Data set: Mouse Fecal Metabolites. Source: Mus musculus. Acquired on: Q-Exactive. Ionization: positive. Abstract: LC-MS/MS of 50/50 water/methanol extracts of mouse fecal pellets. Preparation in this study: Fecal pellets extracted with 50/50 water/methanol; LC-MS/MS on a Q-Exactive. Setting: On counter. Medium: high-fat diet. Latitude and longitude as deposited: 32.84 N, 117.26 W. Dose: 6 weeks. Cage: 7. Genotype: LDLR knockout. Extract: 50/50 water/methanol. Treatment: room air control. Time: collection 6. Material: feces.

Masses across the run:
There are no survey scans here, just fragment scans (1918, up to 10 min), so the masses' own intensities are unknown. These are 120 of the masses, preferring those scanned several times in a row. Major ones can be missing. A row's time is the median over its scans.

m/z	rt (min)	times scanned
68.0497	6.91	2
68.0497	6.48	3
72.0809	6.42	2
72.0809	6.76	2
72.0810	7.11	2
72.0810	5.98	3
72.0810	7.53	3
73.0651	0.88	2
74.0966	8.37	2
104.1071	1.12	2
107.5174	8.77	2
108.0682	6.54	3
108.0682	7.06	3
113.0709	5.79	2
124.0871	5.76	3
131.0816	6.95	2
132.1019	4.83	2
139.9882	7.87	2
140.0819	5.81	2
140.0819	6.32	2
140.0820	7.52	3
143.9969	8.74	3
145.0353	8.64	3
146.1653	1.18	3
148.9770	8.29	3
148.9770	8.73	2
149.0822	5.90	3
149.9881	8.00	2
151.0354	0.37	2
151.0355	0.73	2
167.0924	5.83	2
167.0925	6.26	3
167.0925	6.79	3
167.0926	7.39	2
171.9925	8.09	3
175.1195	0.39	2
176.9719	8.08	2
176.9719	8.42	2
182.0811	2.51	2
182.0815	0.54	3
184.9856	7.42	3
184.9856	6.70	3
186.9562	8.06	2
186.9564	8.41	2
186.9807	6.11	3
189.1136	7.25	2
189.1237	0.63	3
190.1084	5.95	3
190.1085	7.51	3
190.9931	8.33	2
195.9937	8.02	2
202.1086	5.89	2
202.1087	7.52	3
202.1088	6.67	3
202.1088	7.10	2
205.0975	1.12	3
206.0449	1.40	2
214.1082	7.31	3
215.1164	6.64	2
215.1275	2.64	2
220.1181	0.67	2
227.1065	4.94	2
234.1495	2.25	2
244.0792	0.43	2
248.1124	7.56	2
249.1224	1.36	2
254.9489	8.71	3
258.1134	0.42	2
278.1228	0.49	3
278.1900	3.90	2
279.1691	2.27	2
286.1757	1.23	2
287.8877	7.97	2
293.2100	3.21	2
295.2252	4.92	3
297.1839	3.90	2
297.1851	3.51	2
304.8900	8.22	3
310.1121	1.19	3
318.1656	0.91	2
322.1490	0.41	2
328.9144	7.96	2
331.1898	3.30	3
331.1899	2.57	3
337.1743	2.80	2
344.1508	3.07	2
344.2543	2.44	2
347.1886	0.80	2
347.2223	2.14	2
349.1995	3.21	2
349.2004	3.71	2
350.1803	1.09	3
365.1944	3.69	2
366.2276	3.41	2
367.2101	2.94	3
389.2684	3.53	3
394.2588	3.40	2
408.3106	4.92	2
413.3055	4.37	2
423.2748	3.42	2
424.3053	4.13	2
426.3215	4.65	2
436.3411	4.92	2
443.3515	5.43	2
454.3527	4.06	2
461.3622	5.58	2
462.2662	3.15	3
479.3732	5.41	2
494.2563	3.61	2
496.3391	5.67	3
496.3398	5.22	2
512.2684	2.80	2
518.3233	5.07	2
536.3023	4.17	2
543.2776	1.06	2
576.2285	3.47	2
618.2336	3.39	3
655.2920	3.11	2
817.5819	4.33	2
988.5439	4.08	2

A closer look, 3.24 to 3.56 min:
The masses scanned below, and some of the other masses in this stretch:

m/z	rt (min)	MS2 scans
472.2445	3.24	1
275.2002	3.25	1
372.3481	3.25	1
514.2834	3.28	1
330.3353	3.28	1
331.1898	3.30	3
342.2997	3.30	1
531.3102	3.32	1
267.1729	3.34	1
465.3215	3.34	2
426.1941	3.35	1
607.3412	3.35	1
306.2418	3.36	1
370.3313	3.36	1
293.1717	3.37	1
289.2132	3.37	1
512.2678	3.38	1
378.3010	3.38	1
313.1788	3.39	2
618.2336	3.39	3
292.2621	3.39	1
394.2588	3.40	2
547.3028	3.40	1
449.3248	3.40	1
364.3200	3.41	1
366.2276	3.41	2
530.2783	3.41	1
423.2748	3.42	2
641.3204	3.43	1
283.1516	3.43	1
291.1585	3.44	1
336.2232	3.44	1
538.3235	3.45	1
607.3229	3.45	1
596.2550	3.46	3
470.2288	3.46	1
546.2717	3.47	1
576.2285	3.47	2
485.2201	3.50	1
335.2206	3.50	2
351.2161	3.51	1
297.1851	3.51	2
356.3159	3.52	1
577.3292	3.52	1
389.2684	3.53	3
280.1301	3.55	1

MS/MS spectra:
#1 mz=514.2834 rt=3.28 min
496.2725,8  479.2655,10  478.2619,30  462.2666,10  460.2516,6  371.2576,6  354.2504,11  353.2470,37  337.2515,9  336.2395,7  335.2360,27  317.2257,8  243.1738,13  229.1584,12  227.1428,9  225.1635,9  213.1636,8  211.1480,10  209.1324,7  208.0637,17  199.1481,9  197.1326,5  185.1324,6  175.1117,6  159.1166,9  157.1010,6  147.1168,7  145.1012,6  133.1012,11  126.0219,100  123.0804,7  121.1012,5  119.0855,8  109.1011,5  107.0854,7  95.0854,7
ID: [M+H]+ of C26H43NO7S; best candidate, uncertain: 7-oxo-taurodeoxycholate, CC(CCC(=O)NCCS(=O)(=O)O)C1CCC2C3C(=O)CC4CC(O)CCC4(C)C3CC(O)C12C. Class: Steroids and steroid derivatives.
Chance of each structure for C26H43NO7S [M+H]+:
7-oxo-taurodeoxycholate, CC(CCC(=O)NCCS(=O)(=O)O)C1CCC2C3C(=O)CC4CC(O)CCC4(C)C3CC(O)C12C: 0.50
not listed: 0.50
Peak formulas, by exact mass:
95.0854 C7H11+
107.0854 C8H11+
109.1011 C8H13+
119.0855 C9H11+
121.1012 C9H13+
123.0804 C8H11O+
126.0219 C2H8NO3S+
133.1012 C10H13+
145.1012 C11H13+
147.1168 C11H15+
157.1010 C12H13+
159.1166 C12H15+
175.1117 C12H15O+
185.1324 C14H17+
197.1326 C15H17+
199.1481 C15H19+
208.0637 C7H14NO4S+
209.1324 C16H17+
211.1480 C16H19+
213.1636 C16H21+
225.1635 C17H21+
227.1428 C16H19O+
229.1584 C16H21O+
243.1738 C17H23O+
317.2257 C24H29+
335.2360 C24H31O+
337.2515 C24H33O+
353.2470 C24H33O2+
371.2576 C24H35O3+
460.2516 C26H38NO4S+ (3 H2O lost)
478.2619 C26H40NO5S+ (2 H2O lost)
496.2725 C26H42NO6S+ (H2O lost)

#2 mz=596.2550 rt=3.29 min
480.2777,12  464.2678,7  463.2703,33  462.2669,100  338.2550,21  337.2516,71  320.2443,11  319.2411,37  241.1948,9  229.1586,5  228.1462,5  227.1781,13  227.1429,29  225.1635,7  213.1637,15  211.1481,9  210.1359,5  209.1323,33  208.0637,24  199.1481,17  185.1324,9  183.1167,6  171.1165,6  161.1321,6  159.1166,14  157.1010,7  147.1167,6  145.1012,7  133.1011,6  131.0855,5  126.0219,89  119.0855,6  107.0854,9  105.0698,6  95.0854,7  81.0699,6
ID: Tentatively 3-Sulfocholyltaurine, CC(CCC(=O)NCCS(=O)(=O)O)C1CCC2C3C(O)CC4CC(OS(=O)(=O)O)CCC4(C)C3CC(O)C12C or a related isomer (C26H45NO10S2, [M+H]+). Class: Steroids and steroid derivatives.
Chance of each structure for C26H45NO10S2 [M+H]+:
3-Sulfocholyltaurine, CC(CCC(=O)NCCS(=O)(=O)O)C1CCC2C3C(O)CC4CC(OS(=O)(=O)O)CCC4(C)C3CC(O)C12C: 0.40
CC(CCC(=O)NCCS(=O)(=O)O)C1CCC2C3C(OS(=O)(=O)O)CC4CC(O)CCC4(C)C3CC(O)C12C: 0.13
CC(CCC(=O)NCCS(=O)(=O)O)C1CCC2C3C(OS(=O)(=O)O)C(O)C4CC(O)CCC4(C)C3CCC12C: 0.06
not listed: 0.41
Peak formulas, by exact mass:
81.0699 C6H9+
95.0854 C7H11+
105.0698 C8H9+
107.0854 C8H11+
119.0855 C9H11+
126.0219 C2H8NO3S+
131.0855 C10H11+
133.1011 C10H13+
145.1012 C11H13+
147.1167 C11H15+
157.1010 C12H13+
159.1166 C12H15+
161.1321 C12H17+
171.1165 C13H15+
183.1167 C14H15+
185.1324 C14H17+
199.1481 C15H19+
208.0637 C7H14NO4S+
209.1323 C16H17+
211.1481 C16H19+
213.1637 C16H21+
225.1635 C17H21+
227.1429 C16H19O+
227.1781 C17H23+
229.1586 C16H21O+
241.1948 C18H25+
319.2411 C24H31+
337.2516 C24H33O+
462.2669 C22H40NO9+
464.2678 C22H42NO7S+

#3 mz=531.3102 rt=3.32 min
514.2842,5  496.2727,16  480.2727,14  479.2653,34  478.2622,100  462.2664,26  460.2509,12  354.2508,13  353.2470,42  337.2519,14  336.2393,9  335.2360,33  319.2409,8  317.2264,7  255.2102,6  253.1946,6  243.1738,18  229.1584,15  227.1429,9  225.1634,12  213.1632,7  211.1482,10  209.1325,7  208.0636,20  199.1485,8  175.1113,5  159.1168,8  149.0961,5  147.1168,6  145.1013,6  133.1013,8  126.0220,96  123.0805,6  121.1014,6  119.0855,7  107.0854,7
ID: Appears at about the same time as scan 1, and the two masses fit one molecule, C26H43NO7S, as [M+H]+ there and [M+NH4]+ here. The ion is then C26H47N2O7S+.
Chance of each structure for C26H43NO7S [M+NH4]+:
CC(CCC(=O)NCCS(=O)(=O)O)C1CCC2C3C(=O)C(O)C4CC(O)CCC4(C)C3CCC12C (in silico): 0.14
not listed: 0.86
Peak formulas, by exact mass:
107.0854 C8H11+
119.0855 C9H11+
121.1014 C9H13+
123.0805 C8H11O+
126.0220 C2H8NO3S+
133.1013 C10H13+
145.1013 C11H13+
147.1168 C11H15+
149.0961 C10H13O+
159.1168 C12H15+
175.1113 C12H15O+
199.1485 C15H19+
208.0636 C7H14NO4S+
211.1482 C16H19+
213.1632 C16H21+
225.1634 C17H21+
227.1429 C16H19O+
229.1584 C16H21O+
243.1738 C17H23O+
253.1946 C19H25+
255.2102 C19H27+
460.2509 C26H38NO4S+
478.2622 C26H40NO5S+ (2 H2O + NH3 lost)
496.2727 C26H42NO6S+ (H2O + NH3 lost)
514.2842 C26H44NO7S+ (NH3 lost)

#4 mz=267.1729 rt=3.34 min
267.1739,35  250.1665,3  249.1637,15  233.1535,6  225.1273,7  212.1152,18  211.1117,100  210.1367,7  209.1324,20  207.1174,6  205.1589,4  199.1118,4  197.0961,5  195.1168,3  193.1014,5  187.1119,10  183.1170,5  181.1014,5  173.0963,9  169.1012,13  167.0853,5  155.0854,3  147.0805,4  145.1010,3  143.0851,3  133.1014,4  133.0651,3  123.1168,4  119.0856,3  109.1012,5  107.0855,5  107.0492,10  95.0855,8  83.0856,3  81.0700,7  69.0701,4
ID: Best ion formula, uncertain: C19H23O+.
Peak formulas, by exact mass:
81.0700 C6H9+
95.0855 C7H11+
107.0492 C7H7O+
107.0855 C8H11+
109.1012 C8H13+
167.0853 C13H11+
169.1012 C13H13+ (C6H10O lost)
173.0963 C12H13O+ (C7H10 lost)
181.1014 C14H13+ (C5H10O lost)
183.1170 C14H15+ (C5H8O lost)
187.1119 C13H15O+ (C6H8 lost)
193.1014 C15H13+ (C4H10O lost)
197.0961 C14H13O+ (C5H10 lost)
207.1174 C16H15+ (C3H8O lost)
209.1324 C16H17+ (C3H6O lost)
211.1117 C15H15O+ (C4H8 lost)
225.1273 C16H17O+ (C3H6 lost)
249.1637 C19H21+ (H2O lost)
267.1739 C19H23O+ precursor

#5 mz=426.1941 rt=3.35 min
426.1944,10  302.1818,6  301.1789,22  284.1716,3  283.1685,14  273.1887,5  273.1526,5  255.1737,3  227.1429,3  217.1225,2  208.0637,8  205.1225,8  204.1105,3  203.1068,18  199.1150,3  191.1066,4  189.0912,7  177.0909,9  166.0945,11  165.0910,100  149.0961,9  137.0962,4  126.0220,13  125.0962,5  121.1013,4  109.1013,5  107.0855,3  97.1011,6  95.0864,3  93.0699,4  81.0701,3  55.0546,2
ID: C21H32NO6S+; most likely C21H31NO6S as [M+H]+. No structure assigned.
Peak formulas, by exact mass:
93.0699 C7H9+
97.1011 C7H13+
109.1013 C8H13+
125.0962 C8H13O+
126.0220 C2H8NO3S+
137.0962 C9H13O+
149.0961 C10H13O+
165.0910 C10H13O2+
177.0909 C11H13O2+
189.0912 C12H13O2+
203.1068 C13H15O2+
205.1225 C13H17O2+
208.0637 C7H14NO4S+
273.1526 C14H25O3S+
273.1887 C15H29O2S+
283.1685 C19H23O2+
301.1789 C19H25O3+
426.1944 C21H32NO6S+ precursor

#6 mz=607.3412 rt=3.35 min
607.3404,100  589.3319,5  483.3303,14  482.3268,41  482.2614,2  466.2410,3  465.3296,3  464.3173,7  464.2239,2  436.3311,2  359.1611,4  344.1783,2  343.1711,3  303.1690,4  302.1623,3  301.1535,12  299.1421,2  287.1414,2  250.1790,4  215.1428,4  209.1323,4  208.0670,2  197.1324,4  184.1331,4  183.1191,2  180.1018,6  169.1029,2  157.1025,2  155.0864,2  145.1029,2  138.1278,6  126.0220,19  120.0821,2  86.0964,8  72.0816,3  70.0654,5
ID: Mass differences fit H2O to 589.3319. Small ions: 138.1278 C9H16N+, 86.0964 C5H12N+, 72.0816 C4H10N+, 70.0654 C4H8N+. Often a marker: 86.0964 (leucine or isoleucine immonium); isomers are possible. Candidate ion formulas, none certain: C32H51N2O7S+ 0.21.

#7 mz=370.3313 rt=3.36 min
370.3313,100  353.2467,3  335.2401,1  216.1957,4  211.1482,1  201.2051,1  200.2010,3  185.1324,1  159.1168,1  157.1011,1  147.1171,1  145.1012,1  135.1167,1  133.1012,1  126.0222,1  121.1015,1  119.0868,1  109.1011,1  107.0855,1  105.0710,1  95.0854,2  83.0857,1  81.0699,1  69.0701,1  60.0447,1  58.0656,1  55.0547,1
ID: Best ion formula, uncertain: C22H44NO3+.
Peak formulas, by exact mass:
55.0547 C4H7+
58.0656 C3H8N+
60.0447 C2H6NO+
69.0701 C5H9+
81.0699 C6H9+
83.0857 C6H11+
95.0854 C7H11+
105.0710 C8H9+
107.0855 C8H11+
109.1011 C8H13+
121.1015 C9H13+
133.1012 C10H13+
135.1167 C10H15+
145.1012 C11H13+
147.1171 C11H15+
157.1011 C12H13+
159.1168 C12H15+
185.1324 C14H17+
200.2010 C12H26NO+
216.1957 C12H26NO2+
370.3313 C22H44NO3+ precursor

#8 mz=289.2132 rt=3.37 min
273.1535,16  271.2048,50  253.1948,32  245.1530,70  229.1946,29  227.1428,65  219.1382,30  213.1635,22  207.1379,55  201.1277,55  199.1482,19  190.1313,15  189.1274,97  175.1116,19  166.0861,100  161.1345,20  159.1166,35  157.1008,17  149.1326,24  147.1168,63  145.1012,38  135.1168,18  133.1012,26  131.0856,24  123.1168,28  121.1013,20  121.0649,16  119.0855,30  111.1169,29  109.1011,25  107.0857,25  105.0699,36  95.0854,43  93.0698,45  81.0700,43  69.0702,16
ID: Small ions: 149.1326 C11H17+, 135.1168 C10H15+, 123.1168 C9H15+, 121.1013 C9H13+, 111.1169 C8H15+, 109.1011 C8H13+, 107.0857 C8H11+, 95.0854 C7H11+, 93.0698 C7H9+, 81.0700 C6H9+, 69.0702 C5H9+.

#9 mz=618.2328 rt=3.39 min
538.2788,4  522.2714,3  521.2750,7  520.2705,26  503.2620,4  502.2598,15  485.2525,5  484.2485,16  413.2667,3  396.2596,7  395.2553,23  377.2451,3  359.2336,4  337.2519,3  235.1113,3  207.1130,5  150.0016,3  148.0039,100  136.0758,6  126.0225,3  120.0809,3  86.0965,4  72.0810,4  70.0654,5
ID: Tentatively 3-Sulfocholyltaurine, CC(CCC(=O)NCCS(=O)(=O)O)C1CCC2C3C(O)CC4CC(OS(=O)(=O)O)CCC4(C)C3CC(O)C12C or a related isomer (C26H45NO10S2, [M+Na]+). Class: Steroids and steroid derivatives.
Chance of each structure for C26H45NO10S2 [M+Na]+:
3-Sulfocholyltaurine, CC(CCC(=O)NCCS(=O)(=O)O)C1CCC2C3C(O)CC4CC(OS(=O)(=O)O)CCC4(C)C3CC(O)C12C: 0.14
CC(CCC(=O)NCCS(=O)(=O)O)C1CCC2C3C(OS(=O)(=O)O)CC4CC(O)CCC4(C)C3CC(O)C12C: 0.09
CC(CCC(=O)NCCS(=O)(=O)O)C1CCC2C3C(OS(=O)(=O)O)C(O)C4CC(O)CCC4(C)C3CCC12C: 0.07
not listed: 0.70
Peak formulas, by exact mass:
70.0654 C4H8N+
136.0758 C8H10NO+
520.2705 C26H43NNaO6S+ (H2O4S lost)
538.2788 C26H45NNaO7S+ (SO3 lost)

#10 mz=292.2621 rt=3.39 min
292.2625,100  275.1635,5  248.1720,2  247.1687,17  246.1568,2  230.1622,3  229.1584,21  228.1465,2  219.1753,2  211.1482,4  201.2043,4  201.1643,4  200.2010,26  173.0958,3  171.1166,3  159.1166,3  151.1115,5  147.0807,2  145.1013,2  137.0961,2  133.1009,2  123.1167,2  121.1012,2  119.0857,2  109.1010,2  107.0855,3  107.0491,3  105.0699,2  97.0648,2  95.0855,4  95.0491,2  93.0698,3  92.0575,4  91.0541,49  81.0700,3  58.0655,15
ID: C19H34NO+; most likely C19H34NO as [M]+. No structure assigned.
Chance of each structure for C19H34NO [M]+:
C[N+](C)(CCCCCCCCCCO)Cc1ccccc1 (in silico): 0.17
not listed: 0.83
Peak formulas, by exact mass:
58.0655 C3H8N+
81.0700 C6H9+
91.0541 C7H7+
93.0698 C7H9+
95.0855 C7H11+
97.0648 C6H9O+
105.0699 C8H9+
107.0491 C7H7O+
107.0855 C8H11+
119.0857 C9H11+
121.1012 C9H13+
133.1009 C10H13+
145.1013 C11H13+
151.1115 C10H15O+
159.1166 C12H15+
200.2010 C12H26NO+ (C7H8 lost)
219.1753 C15H23O+ (C4H11N lost)
292.2625 C19H34NO+ precursor

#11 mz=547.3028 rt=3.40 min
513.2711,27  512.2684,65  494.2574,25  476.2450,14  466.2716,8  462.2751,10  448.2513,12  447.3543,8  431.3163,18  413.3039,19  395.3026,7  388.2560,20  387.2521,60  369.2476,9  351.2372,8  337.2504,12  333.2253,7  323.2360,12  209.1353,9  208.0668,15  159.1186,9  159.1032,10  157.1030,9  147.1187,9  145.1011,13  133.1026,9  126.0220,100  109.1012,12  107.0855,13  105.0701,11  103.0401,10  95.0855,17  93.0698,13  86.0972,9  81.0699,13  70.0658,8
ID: Best ion formula, uncertain: C26H47N2O8S+. This ion alone may not settle the call.
Peak formulas, by exact mass:
70.0658 C4H8N+
81.0699 C6H9+
86.0972 C5H12N+
93.0698 C7H9+
95.0855 C7H11+
103.0401 C4H7O3+
105.0701 C8H9+
107.0855 C8H11+
109.1012 C8H13+
126.0220 C2H8NO3S+
145.1011 C11H13+
208.0668 C10H12N2OS+•
209.1353 C13H21S+
387.2521 C24H35O4+
413.3039 C22H41N2O5+
431.3163 C24H47O4S+
448.2513 C25H38NO4S+
476.2450 C26H38NO5S+
494.2574 C26H40NO6S+ (2 H2O + NH3 lost)
512.2684 C26H42NO7S+ (H2O + NH3 lost)

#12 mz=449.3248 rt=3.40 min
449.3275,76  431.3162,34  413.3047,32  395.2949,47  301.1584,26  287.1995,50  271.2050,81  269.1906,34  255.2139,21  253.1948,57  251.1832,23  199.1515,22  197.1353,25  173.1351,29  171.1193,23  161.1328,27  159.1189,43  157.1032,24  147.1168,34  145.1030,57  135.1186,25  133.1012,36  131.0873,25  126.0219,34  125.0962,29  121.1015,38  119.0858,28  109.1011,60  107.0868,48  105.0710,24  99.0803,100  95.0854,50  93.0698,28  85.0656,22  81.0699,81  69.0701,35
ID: Mass differences fit H2O to 431.3162, 2 H2O to 413.3047, 3 H2O to 395.2949. Small ions: 161.1328 C12H17+, 147.1168 C11H15+, 133.1012 C10H13+, 121.1015 C9H13+, 119.0858 C9H11+, 109.1011 C8H13+, 95.0854 C7H11+, 93.0698 C7H9+, 85.0656 C5H9O+, 81.0699 C6H9+, 69.0701 C5H9+.

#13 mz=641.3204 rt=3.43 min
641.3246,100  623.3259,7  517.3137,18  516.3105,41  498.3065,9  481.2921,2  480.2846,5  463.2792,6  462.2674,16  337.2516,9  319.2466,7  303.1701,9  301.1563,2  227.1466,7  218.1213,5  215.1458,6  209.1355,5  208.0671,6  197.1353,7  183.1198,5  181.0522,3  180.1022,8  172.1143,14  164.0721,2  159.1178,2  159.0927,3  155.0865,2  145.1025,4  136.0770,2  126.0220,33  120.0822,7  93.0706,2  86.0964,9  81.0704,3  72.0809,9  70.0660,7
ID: Small ions: 159.1178 C12H15+, 155.0865 C12H11+, 93.0706 C7H9+, 86.0964 C5H12N+, 81.0704 C6H9+, 72.0809 C4H10N+, 70.0660 C4H8N+. Often a marker: 86.0964 (leucine or isoleucine immonium), 70.0660 (proline immonium); isomers are possible.

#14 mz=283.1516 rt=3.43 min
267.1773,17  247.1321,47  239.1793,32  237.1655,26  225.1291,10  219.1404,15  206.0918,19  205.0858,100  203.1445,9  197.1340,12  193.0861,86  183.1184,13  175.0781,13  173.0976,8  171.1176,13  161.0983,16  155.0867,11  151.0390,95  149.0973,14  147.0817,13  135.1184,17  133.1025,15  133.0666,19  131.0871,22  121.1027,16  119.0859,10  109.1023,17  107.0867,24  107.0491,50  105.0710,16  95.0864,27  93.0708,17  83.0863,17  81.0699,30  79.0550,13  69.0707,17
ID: C15H23O5+; most likely C15H22O5 as [M+H]+. No structure assigned. A better scan would help confirm this.
Peak formulas, by exact mass:
69.0707 C5H9+
79.0550 C6H7+
81.0699 C6H9+
83.0863 C6H11+
93.0708 C7H9+
95.0864 C7H11+
105.0710 C8H9+
107.0491 C7H7O+
107.0867 C8H11+
109.1023 C8H13+
119.0859 C9H11+
151.0390 C8H7O3+
155.0867 C12H11+
171.1176 C13H15+
193.0861 C11H13O3+ (C4H10O2 lost)
205.0858 C12H13O3+
247.1321 C15H19O3+ (2 H2O lost)

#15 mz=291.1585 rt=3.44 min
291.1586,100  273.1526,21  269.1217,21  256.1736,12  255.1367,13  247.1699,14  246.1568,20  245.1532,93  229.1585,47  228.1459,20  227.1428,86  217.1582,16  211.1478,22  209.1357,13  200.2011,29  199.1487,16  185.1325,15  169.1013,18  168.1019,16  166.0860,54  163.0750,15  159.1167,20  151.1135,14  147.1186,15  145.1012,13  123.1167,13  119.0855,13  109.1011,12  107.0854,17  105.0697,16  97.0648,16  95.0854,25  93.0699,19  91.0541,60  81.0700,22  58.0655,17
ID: C17H23O4+; most likely C17H22O4 as [M+H]+. No structure assigned.
Peak formulas, by exact mass:
81.0700 C6H9+
91.0541 C7H7+
93.0699 C7H9+
95.0854 C7H11+
97.0648 C6H9O+
105.0697 C8H9+
107.0854 C8H11+
109.1011 C8H13+
119.0855 C9H11+
123.1167 C9H15+
145.1012 C11H13+
159.1167 C12H15+
163.0750 C10H11O2+
169.1013 C13H13+
185.1325 C14H17+
199.1487 C15H19+ (C2H4O4 lost)
211.1478 C16H19+ (CH4O4 lost)
217.1582 C15H21O+ (C2H2O3 lost)
227.1428 C16H19O+ (CH2O2 + H2O lost)
229.1585 C16H21O+ (CH2O3 lost)
245.1532 C16H21O2+ (CH2O2 lost)
247.1699 C16H23O2+ (CO2 lost)
255.1367 C17H19O2+ (2 H2O lost)
291.1586 C17H23O4+ precursor

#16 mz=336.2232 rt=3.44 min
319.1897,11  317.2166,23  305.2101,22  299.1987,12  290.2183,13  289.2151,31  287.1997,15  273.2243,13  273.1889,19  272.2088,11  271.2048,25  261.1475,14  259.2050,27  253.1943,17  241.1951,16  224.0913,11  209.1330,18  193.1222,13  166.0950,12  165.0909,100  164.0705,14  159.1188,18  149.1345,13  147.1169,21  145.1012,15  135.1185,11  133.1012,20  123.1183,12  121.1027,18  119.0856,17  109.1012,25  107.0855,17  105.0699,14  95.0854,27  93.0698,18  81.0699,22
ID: Best ion formula, uncertain: C20H31O4+. What was isolated is the M+1 isotope of that ion.

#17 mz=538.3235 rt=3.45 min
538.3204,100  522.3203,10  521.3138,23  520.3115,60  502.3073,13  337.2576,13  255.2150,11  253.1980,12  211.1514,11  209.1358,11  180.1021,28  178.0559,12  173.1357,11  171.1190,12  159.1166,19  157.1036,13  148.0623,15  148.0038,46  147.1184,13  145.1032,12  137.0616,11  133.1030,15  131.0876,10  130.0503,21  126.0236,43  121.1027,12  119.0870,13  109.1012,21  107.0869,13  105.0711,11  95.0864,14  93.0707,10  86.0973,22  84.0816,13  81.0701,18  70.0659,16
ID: Mass differences fit H2O to 520.3115. Small ions: 159.1166 C12H15+, 130.0503 C5H8NO3+, 109.1012 C8H13+, 95.0864 C7H11+, 93.0707 C7H9+, 86.0973 C5H12N+, 84.0816 C5H10N+, 81.0701 C6H9+, 70.0659 C4H8N+. Often a marker: 86.0973 (leucine or isoleucine immonium), 84.0816 (lysine or pipecolate immonium), 70.0659 (proline immonium); isomers are possible.

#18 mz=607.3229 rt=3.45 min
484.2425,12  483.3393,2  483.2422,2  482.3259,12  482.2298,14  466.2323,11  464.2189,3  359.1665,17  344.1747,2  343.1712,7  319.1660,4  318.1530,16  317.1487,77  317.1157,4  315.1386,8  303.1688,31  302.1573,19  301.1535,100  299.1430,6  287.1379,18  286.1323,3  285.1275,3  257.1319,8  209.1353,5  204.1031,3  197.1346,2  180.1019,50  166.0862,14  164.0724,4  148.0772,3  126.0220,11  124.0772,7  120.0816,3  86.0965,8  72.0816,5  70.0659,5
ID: Small ions: 86.0965 C5H12N+, 72.0816 C4H10N+, 70.0659 C4H8N+.

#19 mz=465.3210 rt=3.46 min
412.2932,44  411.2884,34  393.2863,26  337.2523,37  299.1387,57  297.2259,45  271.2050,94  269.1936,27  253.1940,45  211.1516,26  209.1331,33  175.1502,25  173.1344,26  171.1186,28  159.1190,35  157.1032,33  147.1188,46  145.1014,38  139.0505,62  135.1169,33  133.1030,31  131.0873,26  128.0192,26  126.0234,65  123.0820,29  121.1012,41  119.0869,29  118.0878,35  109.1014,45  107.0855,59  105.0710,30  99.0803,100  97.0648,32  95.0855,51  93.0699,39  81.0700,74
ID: Mass differences fit 3 H2O to 411.2884. Small ions: 145.1014 C11H13+, 135.1169 C10H15+, 121.1012 C9H13+, 109.1014 C8H13+, 107.0855 C8H11+, 105.0710 C8H9+, 95.0855 C7H11+, 93.0699 C7H9+, 81.0700 C6H9+.

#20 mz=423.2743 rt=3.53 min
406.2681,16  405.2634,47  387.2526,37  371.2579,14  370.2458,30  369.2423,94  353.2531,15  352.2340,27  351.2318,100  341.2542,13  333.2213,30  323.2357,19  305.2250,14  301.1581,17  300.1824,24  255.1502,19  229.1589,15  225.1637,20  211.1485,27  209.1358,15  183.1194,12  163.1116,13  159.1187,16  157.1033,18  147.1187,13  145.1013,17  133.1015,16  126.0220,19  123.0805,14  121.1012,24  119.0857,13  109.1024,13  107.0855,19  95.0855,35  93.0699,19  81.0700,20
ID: The ion is C24H39O6+. Class: Steroids and steroid derivatives.
Peak formulas, by exact mass:
81.0700 C6H9+
93.0699 C7H9+
95.0855 C7H11+
107.0855 C8H11+
119.0857 C9H11+
121.1012 C9H13+
123.0805 C8H11O+
133.1015 C10H13+
145.1013 C11H13+
163.1116 C11H15O+
211.1485 C16H19+
225.1637 C17H21+
229.1589 C16H21O+
305.2250 C23H29+
323.2357 C23H31O+
333.2213 C24H29O+
351.2318 C24H31O2+
369.2423 C24H33O3+ (3 H2O lost)
387.2526 C24H35O4+ (2 H2O lost)
405.2634 C24H37O5+ (H2O lost)

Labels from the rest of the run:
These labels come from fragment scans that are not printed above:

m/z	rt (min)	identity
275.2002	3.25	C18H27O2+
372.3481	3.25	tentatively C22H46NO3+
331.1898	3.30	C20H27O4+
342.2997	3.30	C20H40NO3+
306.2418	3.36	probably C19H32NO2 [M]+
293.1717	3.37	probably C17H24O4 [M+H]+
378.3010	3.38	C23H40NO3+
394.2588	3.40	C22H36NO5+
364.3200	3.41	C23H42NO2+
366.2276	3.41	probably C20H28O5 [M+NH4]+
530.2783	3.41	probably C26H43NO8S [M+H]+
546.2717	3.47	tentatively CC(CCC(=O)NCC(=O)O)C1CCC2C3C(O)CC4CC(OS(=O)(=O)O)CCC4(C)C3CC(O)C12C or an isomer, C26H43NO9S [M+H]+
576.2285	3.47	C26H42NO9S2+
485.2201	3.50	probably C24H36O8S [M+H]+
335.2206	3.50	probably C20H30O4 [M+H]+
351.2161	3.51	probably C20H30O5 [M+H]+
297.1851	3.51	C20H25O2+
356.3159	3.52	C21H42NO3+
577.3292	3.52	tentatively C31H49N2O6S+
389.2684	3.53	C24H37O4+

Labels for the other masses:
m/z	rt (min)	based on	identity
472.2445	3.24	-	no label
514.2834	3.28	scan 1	tentatively 7-oxo-taurodeoxycholate, C26H43NO7S [M+H]+
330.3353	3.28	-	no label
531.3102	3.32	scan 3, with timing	probably [M+NH4]+ of the molecule that gives 514.2834 (tentatively 7-oxo-taurodeoxycholate)
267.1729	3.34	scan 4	tentatively C19H23O+
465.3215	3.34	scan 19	no label
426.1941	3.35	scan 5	probably C21H31NO6S [M+H]+
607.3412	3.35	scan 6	no label
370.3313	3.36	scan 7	tentatively C22H44NO3+
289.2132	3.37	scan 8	no label
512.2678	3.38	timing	probably [M+H-H2O]+ of the molecule that gives 530.2783 (C26H43NO8S)
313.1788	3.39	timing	probably [M+H-2H2O]+ of the molecule that gives 366.2276 (C20H28O5)
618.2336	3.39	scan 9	tentatively 3-Sulfocholyltaurine or an isomer, C26H45NO10S2 [M+Na]+
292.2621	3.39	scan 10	probably C19H34NO [M]+
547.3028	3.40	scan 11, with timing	probably [M+NH4]+ of the molecule that gives 530.2783 (C26H43NO8S)
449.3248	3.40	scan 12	no label
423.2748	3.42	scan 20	C24H39O6+
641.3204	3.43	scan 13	no label
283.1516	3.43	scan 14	probably C15H22O5 [M+H]+
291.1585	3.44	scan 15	probably C17H22O4 [M+H]+
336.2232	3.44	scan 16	perhaps an isotope peak of C20H31O4+
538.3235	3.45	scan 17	no label
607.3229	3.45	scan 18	no label
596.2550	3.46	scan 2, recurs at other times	tentatively 3-Sulfocholyltaurine or an isomer, C26H45NO10S2 [M+H]+ (perhaps background, or a peak's tail)
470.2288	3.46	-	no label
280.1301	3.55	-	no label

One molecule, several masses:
- At 3.28 min, 2 masses probably come from one molecule, tentatively 7-oxo-taurodeoxycholate (C26H43NO7S): 514.2834 [M+H]+ and 531.3102 [M+NH4]+.
- At 3.41 min, 2 masses probably come from one molecule, C20H28O5: 366.2276 [M+NH4]+ and 313.1788 [M+H-2H2O]+.
- At 3.41 min, 3 masses probably come from one molecule, C26H43NO8S: 530.2783 [M+H]+, 547.3028 [M+NH4]+ and 512.2678 [M+H-H2O]+.